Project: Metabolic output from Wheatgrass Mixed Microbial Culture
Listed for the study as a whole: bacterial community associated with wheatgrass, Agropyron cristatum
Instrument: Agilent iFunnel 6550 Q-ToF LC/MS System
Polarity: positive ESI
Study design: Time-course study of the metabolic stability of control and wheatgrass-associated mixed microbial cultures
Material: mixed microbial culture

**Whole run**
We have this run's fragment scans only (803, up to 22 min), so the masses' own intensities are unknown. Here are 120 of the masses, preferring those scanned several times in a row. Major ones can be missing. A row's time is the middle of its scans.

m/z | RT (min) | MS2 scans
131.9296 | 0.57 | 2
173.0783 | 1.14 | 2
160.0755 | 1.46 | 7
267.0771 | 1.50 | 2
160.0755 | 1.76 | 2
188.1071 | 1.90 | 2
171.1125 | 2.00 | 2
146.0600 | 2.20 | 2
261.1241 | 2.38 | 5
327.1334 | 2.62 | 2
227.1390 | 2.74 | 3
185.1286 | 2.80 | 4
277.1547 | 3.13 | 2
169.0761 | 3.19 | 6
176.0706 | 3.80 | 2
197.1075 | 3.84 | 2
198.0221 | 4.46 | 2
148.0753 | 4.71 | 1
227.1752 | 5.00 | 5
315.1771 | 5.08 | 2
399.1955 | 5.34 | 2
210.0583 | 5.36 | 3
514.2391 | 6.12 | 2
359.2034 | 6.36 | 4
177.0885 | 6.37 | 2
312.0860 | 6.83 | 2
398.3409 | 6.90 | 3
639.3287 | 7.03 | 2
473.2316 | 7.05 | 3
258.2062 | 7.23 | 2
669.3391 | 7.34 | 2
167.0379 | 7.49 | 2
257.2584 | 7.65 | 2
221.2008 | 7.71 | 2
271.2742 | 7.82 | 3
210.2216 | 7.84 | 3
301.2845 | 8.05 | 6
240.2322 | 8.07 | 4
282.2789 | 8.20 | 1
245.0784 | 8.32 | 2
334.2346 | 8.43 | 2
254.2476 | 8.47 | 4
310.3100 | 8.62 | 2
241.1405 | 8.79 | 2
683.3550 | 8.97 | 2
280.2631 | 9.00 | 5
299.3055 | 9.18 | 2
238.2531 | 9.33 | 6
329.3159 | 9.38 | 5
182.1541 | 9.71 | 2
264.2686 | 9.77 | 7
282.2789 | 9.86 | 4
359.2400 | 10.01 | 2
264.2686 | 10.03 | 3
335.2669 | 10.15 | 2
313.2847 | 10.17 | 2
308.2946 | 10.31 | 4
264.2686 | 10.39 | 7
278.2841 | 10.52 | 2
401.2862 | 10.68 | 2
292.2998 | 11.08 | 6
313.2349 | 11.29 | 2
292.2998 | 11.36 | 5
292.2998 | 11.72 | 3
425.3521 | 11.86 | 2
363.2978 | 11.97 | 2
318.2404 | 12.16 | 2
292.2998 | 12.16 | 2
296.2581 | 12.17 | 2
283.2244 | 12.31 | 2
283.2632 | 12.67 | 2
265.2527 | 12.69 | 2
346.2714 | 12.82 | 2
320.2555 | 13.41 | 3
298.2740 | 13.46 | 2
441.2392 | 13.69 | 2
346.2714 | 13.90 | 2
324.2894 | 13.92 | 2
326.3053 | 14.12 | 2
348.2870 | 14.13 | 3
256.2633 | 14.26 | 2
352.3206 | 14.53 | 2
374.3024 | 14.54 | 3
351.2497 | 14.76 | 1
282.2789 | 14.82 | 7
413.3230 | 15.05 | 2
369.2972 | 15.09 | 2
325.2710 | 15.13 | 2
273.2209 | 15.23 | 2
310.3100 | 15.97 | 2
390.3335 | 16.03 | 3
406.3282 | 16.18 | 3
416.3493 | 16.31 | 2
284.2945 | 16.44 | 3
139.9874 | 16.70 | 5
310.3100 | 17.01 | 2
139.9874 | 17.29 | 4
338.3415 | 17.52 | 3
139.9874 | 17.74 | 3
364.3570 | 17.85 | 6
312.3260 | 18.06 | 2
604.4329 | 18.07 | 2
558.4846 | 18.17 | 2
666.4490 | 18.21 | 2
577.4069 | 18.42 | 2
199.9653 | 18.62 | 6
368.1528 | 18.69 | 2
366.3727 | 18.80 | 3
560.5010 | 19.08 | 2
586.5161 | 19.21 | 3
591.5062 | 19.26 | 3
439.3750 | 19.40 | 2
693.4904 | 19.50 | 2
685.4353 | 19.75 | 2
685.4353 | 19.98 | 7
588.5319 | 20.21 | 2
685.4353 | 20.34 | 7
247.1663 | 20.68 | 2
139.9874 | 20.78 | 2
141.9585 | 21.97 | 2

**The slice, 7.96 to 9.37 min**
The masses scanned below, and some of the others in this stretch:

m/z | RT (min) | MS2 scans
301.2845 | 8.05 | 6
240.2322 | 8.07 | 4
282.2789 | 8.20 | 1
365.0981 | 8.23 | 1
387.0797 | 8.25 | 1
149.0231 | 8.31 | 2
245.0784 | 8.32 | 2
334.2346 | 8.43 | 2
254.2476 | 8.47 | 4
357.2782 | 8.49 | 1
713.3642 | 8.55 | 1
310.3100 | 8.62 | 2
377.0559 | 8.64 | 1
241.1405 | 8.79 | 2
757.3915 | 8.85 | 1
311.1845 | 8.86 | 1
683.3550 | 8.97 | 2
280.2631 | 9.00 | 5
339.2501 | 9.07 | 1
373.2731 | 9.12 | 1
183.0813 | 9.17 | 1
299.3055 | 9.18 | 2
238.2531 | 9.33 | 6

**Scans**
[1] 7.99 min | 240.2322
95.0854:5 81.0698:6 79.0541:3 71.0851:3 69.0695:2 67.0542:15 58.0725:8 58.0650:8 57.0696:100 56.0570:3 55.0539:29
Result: The ion is C15H30NO+. Confidence 1.00.
Peak formulas, by exact mass: 95.0854 = C7H11+ | 81.0698 = C6H9+ | 67.0542 = C5H7+ | 58.0650 = C3H8N+ | 57.0696 = C4H9+ | 55.0539 = C4H7+

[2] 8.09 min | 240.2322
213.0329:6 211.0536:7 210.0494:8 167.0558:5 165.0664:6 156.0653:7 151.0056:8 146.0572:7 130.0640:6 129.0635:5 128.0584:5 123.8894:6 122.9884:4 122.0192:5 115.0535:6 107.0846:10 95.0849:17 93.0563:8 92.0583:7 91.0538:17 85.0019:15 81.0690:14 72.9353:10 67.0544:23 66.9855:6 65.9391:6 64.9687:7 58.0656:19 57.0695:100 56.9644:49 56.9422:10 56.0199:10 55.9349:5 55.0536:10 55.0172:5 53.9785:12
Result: The ion is C15H30NO+. Confidence 0.95.
Peak formulas, by exact mass: 107.0846 = C8H11+ | 95.0849 = C7H11+ | 91.0538 = C7H7+ | 81.0690 = C6H9+ | 67.0544 = C5H7+ | 58.0656 = C3H8N+ | 57.0695 = C4H9+ | 55.0536 = C4H7+ | 55.0172 = C3H3O+

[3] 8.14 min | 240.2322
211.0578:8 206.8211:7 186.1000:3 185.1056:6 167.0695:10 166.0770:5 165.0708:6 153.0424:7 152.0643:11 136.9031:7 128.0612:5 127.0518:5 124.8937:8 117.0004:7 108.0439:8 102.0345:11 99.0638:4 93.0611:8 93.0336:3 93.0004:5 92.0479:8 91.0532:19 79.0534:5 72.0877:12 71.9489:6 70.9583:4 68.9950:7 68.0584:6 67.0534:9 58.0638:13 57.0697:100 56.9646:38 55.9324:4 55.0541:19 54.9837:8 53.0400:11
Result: The ion is C15H30NO+. Confidence 0.92.
Peak formulas, by exact mass: 91.0532 = C7H7+ | 79.0534 = C6H7+ | 67.0534 = C5H7+ | 57.0697 = C4H9+ | 55.0541 = C4H7+

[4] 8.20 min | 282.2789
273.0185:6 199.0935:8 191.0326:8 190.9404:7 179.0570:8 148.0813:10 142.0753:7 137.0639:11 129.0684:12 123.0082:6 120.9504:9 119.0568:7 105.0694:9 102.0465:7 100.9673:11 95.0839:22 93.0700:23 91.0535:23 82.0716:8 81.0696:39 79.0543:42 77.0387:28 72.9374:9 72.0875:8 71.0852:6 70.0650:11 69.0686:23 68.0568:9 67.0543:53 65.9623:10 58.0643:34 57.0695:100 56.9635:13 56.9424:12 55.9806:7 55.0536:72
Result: The ion is C18H36NO+. Confidence 0.99.
Peak formulas, by exact mass: 105.0694 = C8H9+ | 93.0700 = C7H9+ | 91.0535 = C7H7+ | 81.0696 = C6H9+ | 79.0543 = C6H7+ | 77.0387 = C6H5+ | 71.0852 = C5H11+ | 70.0650 = C4H8N+ | 67.0543 = C5H7+ | 58.0643 = C3H8N+ | 57.0695 = C4H9+ | 55.0536 = C4H7+

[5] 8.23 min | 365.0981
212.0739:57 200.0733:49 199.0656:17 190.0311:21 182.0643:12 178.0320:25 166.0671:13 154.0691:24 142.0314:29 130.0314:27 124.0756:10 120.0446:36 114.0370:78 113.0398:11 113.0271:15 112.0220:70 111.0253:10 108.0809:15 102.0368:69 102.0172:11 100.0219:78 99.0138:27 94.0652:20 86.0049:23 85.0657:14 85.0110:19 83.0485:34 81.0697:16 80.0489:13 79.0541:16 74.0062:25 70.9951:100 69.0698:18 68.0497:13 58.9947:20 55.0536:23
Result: Small ions: 124.0756 C7H10NO+, 108.0809 C7H10N+, 94.0652 C6H8N+, 81.0697 C6H9+, 80.0489 C5H6N+, 79.0541 C6H7+, 69.0698 C5H9+, 68.0497 C4H6N+, 55.0536 C4H7+. Candidate ion formulas, none certain: C17H21N2O3S2+ 0.25. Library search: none.

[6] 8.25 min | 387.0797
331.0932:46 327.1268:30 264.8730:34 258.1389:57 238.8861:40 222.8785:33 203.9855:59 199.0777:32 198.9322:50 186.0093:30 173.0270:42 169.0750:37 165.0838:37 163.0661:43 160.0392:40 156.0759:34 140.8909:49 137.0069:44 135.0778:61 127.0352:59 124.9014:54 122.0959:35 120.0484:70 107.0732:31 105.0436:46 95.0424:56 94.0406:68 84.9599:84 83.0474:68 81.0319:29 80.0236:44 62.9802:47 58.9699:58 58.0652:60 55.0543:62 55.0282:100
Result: Small ions: 156.0759 C6H10N3O2+, 122.0959 C8H12N+, 80.0236 C3H2N3+, 58.0652 C3H8N+, 55.0543 C4H7+, 55.0282 C2H3N2+. No confident formula. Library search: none.

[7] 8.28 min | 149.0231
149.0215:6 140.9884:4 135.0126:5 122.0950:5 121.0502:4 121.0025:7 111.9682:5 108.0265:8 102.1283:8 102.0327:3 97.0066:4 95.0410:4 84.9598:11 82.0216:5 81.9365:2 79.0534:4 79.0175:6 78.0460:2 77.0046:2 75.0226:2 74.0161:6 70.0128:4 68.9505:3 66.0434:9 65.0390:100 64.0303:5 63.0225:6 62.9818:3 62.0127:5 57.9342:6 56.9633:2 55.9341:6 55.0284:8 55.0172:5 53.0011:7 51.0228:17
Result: The ion is C8H5O3+. Confidence 0.94.
Peak formulas, by exact mass: 149.0215 = C8H5O3+ (precursor) | 79.0175 = C5H3O+ (loss of C3H2O2) | 65.0390 = C5H5+ (loss of C3O3) | 63.0225 = C5H3+ (loss of C3H2O3) | 51.0228 = C4H3+ (loss of C4H2O3)

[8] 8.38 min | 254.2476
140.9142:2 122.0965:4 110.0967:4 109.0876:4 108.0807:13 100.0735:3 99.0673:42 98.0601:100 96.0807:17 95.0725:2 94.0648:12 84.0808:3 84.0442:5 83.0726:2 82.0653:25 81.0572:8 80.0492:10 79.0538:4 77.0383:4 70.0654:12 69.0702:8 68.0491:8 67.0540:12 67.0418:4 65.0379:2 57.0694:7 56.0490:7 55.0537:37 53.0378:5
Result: Ion formula probably C16H32NO+. Confidence 0.85.
Peak formulas, by exact mass: 108.0807 = C7H10N+ | 98.0601 = C5H8NO+ | 96.0807 = C6H10N+ | 94.0648 = C6H8N+ | 84.0442 = C4H6NO+ | 82.0653 = C5H8N+ | 80.0492 = C5H6N+ | 70.0654 = C4H8N+ | 69.0702 = C5H9+ | 68.0491 = C4H6N+ | 67.0540 = C5H7+ | 57.0694 = C4H9+ | 56.0490 = C3H6N+ | 55.0537 = C4H7+ | 53.0378 = C4H5+

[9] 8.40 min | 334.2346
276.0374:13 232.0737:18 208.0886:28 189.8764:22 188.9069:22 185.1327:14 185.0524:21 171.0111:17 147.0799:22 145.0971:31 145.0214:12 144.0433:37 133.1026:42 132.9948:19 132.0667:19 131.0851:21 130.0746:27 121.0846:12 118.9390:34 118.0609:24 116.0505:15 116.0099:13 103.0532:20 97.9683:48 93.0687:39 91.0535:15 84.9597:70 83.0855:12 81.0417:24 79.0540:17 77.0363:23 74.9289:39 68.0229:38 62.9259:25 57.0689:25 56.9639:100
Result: Small ions: 145.0971 C6H13N2O2+, 131.0851 C10H11+, 91.0535 C7H7+, 83.0855 C6H11+, 79.0540 C6H7+. No confident formula. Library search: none.

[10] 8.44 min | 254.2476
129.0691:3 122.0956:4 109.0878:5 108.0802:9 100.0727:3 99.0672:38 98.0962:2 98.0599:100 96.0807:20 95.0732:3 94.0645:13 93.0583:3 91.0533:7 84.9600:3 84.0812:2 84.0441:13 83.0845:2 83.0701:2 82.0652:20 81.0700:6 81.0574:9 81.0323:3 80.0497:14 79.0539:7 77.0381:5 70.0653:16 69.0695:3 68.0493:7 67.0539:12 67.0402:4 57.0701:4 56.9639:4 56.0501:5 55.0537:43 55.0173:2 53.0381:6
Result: Ion C16H32NO+, likely [M+H]+ of C16H31NO; structure open. Confidence 0.85.
Peak formulas, by exact mass: 122.0956 = C8H12N+ | 108.0802 = C7H10N+ | 98.0599 = C5H8NO+ | 96.0807 = C6H10N+ | 94.0645 = C6H8N+ | 91.0533 = C7H7+ | 84.0441 = C4H6NO+ | 82.0652 = C5H8N+ | 81.0700 = C6H9+ | 80.0497 = C5H6N+ | 79.0539 = C6H7+ | 77.0381 = C6H5+ | 70.0653 = C4H8N+ | 68.0493 = C4H6N+ | 67.0539 = C5H7+ | 57.0701 = C4H9+ | 56.0501 = C3H6N+ | 55.0537 = C4H7+ | 53.0381 = C4H5+

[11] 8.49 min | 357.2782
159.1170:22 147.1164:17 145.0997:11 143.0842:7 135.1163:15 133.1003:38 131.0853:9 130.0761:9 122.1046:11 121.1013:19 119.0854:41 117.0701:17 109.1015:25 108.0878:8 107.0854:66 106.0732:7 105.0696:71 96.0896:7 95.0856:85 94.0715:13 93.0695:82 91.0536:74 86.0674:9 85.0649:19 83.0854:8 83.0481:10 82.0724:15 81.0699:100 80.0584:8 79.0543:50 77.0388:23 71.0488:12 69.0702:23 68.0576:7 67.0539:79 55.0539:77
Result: Ion formula probably C24H37O2+. Confidence 0.56.
Peak formulas, by exact mass: 159.1170 = C12H15+ | 147.1164 = C11H15+ | 135.1163 = C10H15+ | 133.1003 = C10H13+ | 131.0853 = C10H11+ | 121.1013 = C9H13+ | 119.0854 = C9H11+ | 117.0701 = C9H9+ | 109.1015 = C8H13+ | 107.0854 = C8H11+ | 105.0696 = C8H9+ | 95.0856 = C7H11+ | 93.0695 = C7H9+ | 91.0536 = C7H7+ | 85.0649 = C5H9O+ | 83.0854 = C6H11+ | 83.0481 = C5H7O+ | 81.0699 = C6H9+ | 79.0543 = C6H7+ | 77.0388 = C6H5+ | 71.0488 = C4H7O+ | 69.0702 = C5H9+ | 67.0539 = C5H7+ | 55.0539 = C4H7+

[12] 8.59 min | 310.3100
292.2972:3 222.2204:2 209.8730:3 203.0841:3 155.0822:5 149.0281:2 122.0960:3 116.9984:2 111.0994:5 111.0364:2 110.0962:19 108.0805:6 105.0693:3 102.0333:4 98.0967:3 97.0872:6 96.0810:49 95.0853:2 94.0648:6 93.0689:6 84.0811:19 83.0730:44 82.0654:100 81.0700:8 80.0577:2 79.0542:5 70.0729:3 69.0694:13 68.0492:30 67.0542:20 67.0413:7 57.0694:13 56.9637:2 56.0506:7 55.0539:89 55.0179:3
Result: Ion C20H40NO+, likely [M+H]+ of C20H39NO; structure open. Confidence 0.91.
Peak formulas, by exact mass: 110.0962 = C7H12N+ | 108.0805 = C7H10N+ | 96.0810 = C6H10N+ | 94.0648 = C6H8N+ | 93.0689 = C7H9+ | 84.0811 = C5H10N+ | 82.0654 = C5H8N+ | 81.0700 = C6H9+ | 79.0542 = C6H7+ | 69.0694 = C5H9+ | 68.0492 = C4H6N+ | 67.0542 = C5H7+ | 57.0694 = C4H9+ | 55.0539 = C4H7+

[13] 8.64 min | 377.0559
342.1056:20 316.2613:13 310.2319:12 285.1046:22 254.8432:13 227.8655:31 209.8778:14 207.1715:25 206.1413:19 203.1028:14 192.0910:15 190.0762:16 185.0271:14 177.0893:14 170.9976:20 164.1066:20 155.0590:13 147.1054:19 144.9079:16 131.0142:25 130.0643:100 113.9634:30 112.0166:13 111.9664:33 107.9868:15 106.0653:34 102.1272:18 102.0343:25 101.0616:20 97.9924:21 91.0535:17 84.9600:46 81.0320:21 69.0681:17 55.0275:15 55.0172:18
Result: Ion formula probably C18H12F3N2O2S+. This scan alone may not settle the call. Some main peaks are unassigned, so the spectrum may be mixed.

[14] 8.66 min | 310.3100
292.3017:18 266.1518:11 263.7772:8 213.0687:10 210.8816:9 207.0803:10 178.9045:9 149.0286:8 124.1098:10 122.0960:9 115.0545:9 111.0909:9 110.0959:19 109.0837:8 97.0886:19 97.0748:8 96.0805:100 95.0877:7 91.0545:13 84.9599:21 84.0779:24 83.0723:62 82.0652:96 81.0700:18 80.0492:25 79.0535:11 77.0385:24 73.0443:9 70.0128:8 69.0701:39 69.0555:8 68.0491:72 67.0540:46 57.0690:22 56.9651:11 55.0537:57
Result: Ion C20H40NO+, likely [M+H]+ of C20H39NO; structure open. Confidence 0.88.
Peak formulas, by exact mass: 122.0960 = C8H12N+ | 110.0959 = C7H12N+ | 96.0805 = C6H10N+ | 91.0545 = C7H7+ | 82.0652 = C5H8N+ | 81.0700 = C6H9+ | 80.0492 = C5H6N+ | 79.0535 = C6H7+ | 77.0385 = C6H5+ | 69.0701 = C5H9+ | 68.0491 = C4H6N+ | 67.0540 = C5H7+ | 57.0690 = C4H9+ | 55.0537 = C4H7+

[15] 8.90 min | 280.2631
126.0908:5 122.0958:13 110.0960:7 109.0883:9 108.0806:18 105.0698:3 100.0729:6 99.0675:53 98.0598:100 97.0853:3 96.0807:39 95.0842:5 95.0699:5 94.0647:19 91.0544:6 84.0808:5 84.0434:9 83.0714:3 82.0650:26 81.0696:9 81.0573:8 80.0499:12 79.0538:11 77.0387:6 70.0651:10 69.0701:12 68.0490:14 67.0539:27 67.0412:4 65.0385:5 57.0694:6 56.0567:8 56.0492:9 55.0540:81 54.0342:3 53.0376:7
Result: Ion C18H34NO+, likely [M+H]+ of C18H33NO; structure open. Confidence 0.86.
Peak formulas, by exact mass: 126.0908 = C7H12NO+ | 122.0958 = C8H12N+ | 110.0960 = C7H12N+ | 108.0806 = C7H10N+ | 98.0598 = C5H8NO+ | 96.0807 = C6H10N+ | 94.0647 = C6H8N+ | 91.0544 = C7H7+ | 84.0808 = C5H10N+ | 84.0434 = C4H6NO+ | 82.0650 = C5H8N+ | 81.0696 = C6H9+ | 80.0499 = C5H6N+ | 79.0538 = C6H7+ | 77.0387 = C6H5+ | 70.0651 = C4H8N+ | 69.0701 = C5H9+ | 68.0490 = C4H6N+ | 67.0539 = C5H7+ | 65.0385 = C5H5+ | 57.0694 = C4H9+ | 56.0492 = C3H6N+ | 55.0540 = C4H7+ | 53.0376 = C4H5+

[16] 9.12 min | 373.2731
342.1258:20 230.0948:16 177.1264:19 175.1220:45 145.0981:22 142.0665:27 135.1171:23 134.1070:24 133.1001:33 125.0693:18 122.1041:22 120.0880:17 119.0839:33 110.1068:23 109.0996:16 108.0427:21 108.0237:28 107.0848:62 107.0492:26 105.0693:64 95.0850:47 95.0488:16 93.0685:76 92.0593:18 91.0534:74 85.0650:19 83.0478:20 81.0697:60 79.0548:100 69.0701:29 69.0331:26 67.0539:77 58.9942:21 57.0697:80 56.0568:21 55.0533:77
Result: The ion is C24H37O3+. Confidence 0.91.
Peak formulas, by exact mass: 177.1264 = C12H17O+ | 135.1171 = C10H15+ | 133.1001 = C10H13+ | 107.0848 = C8H11+ | 107.0492 = C7H7O+ | 105.0693 = C8H9+ | 95.0850 = C7H11+ | 95.0488 = C6H7O+ | 91.0534 = C7H7+ | 85.0650 = C5H9O+ | 81.0697 = C6H9+ | 79.0548 = C6H7+ | 69.0701 = C5H9+ | 69.0331 = C4H5O+ | 67.0539 = C5H7+ | 57.0697 = C4H9+ | 55.0533 = C4H7+
Structure candidates for C24H36O3 [M+H]+, most likely first: CCC(C)C(=O)OC1CCC2(C)C3=C(CCC2C1)C1CCC(=O)C1(C)CC3 (0.07) | CC12CCC3C(CCC4CC(OC5CCCCO5)CCC43C)C1C=CC2=O (0.06) | CCC12CCC3C4CCC(=O)C=C4CCC3C1CCC2OC(=O)CC(C)C (0.05) | not listed (0.82)

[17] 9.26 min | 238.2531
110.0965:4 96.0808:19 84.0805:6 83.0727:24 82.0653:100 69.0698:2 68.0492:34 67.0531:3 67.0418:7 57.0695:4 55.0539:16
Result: The ion is C16H32N+. Confidence 0.95.
Peak formulas, by exact mass: 96.0808 = C6H10N+ | 84.0805 = C5H10N+ | 82.0653 = C5H8N+ | 68.0492 = C4H6N+ | 55.0539 = C4H7+

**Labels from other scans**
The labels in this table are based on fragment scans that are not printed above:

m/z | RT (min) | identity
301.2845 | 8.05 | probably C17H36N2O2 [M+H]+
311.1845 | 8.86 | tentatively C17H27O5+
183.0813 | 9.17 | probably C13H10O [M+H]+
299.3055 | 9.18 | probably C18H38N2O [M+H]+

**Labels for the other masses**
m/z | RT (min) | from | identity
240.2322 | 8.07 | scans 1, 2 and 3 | C15H30NO+
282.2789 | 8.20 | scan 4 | C18H36NO+
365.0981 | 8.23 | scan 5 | unknown
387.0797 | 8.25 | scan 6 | unknown
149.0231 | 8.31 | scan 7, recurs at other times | C8H5O3+ (perhaps background, or a peak's tail)
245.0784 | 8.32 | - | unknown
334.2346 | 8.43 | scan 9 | unknown
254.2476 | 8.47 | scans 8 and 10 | probably C16H31NO [M+H]+
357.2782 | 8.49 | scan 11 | tentatively C24H37O2+
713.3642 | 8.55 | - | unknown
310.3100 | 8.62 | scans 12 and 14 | probably C20H39NO [M+H]+
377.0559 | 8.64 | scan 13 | tentatively C18H12F3N2O2S+ (the spectrum may be mixed)
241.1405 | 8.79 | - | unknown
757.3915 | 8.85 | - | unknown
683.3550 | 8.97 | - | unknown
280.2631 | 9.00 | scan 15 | probably C18H33NO [M+H]+
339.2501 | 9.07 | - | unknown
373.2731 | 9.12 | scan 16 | C24H37O3+
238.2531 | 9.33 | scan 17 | C16H32N+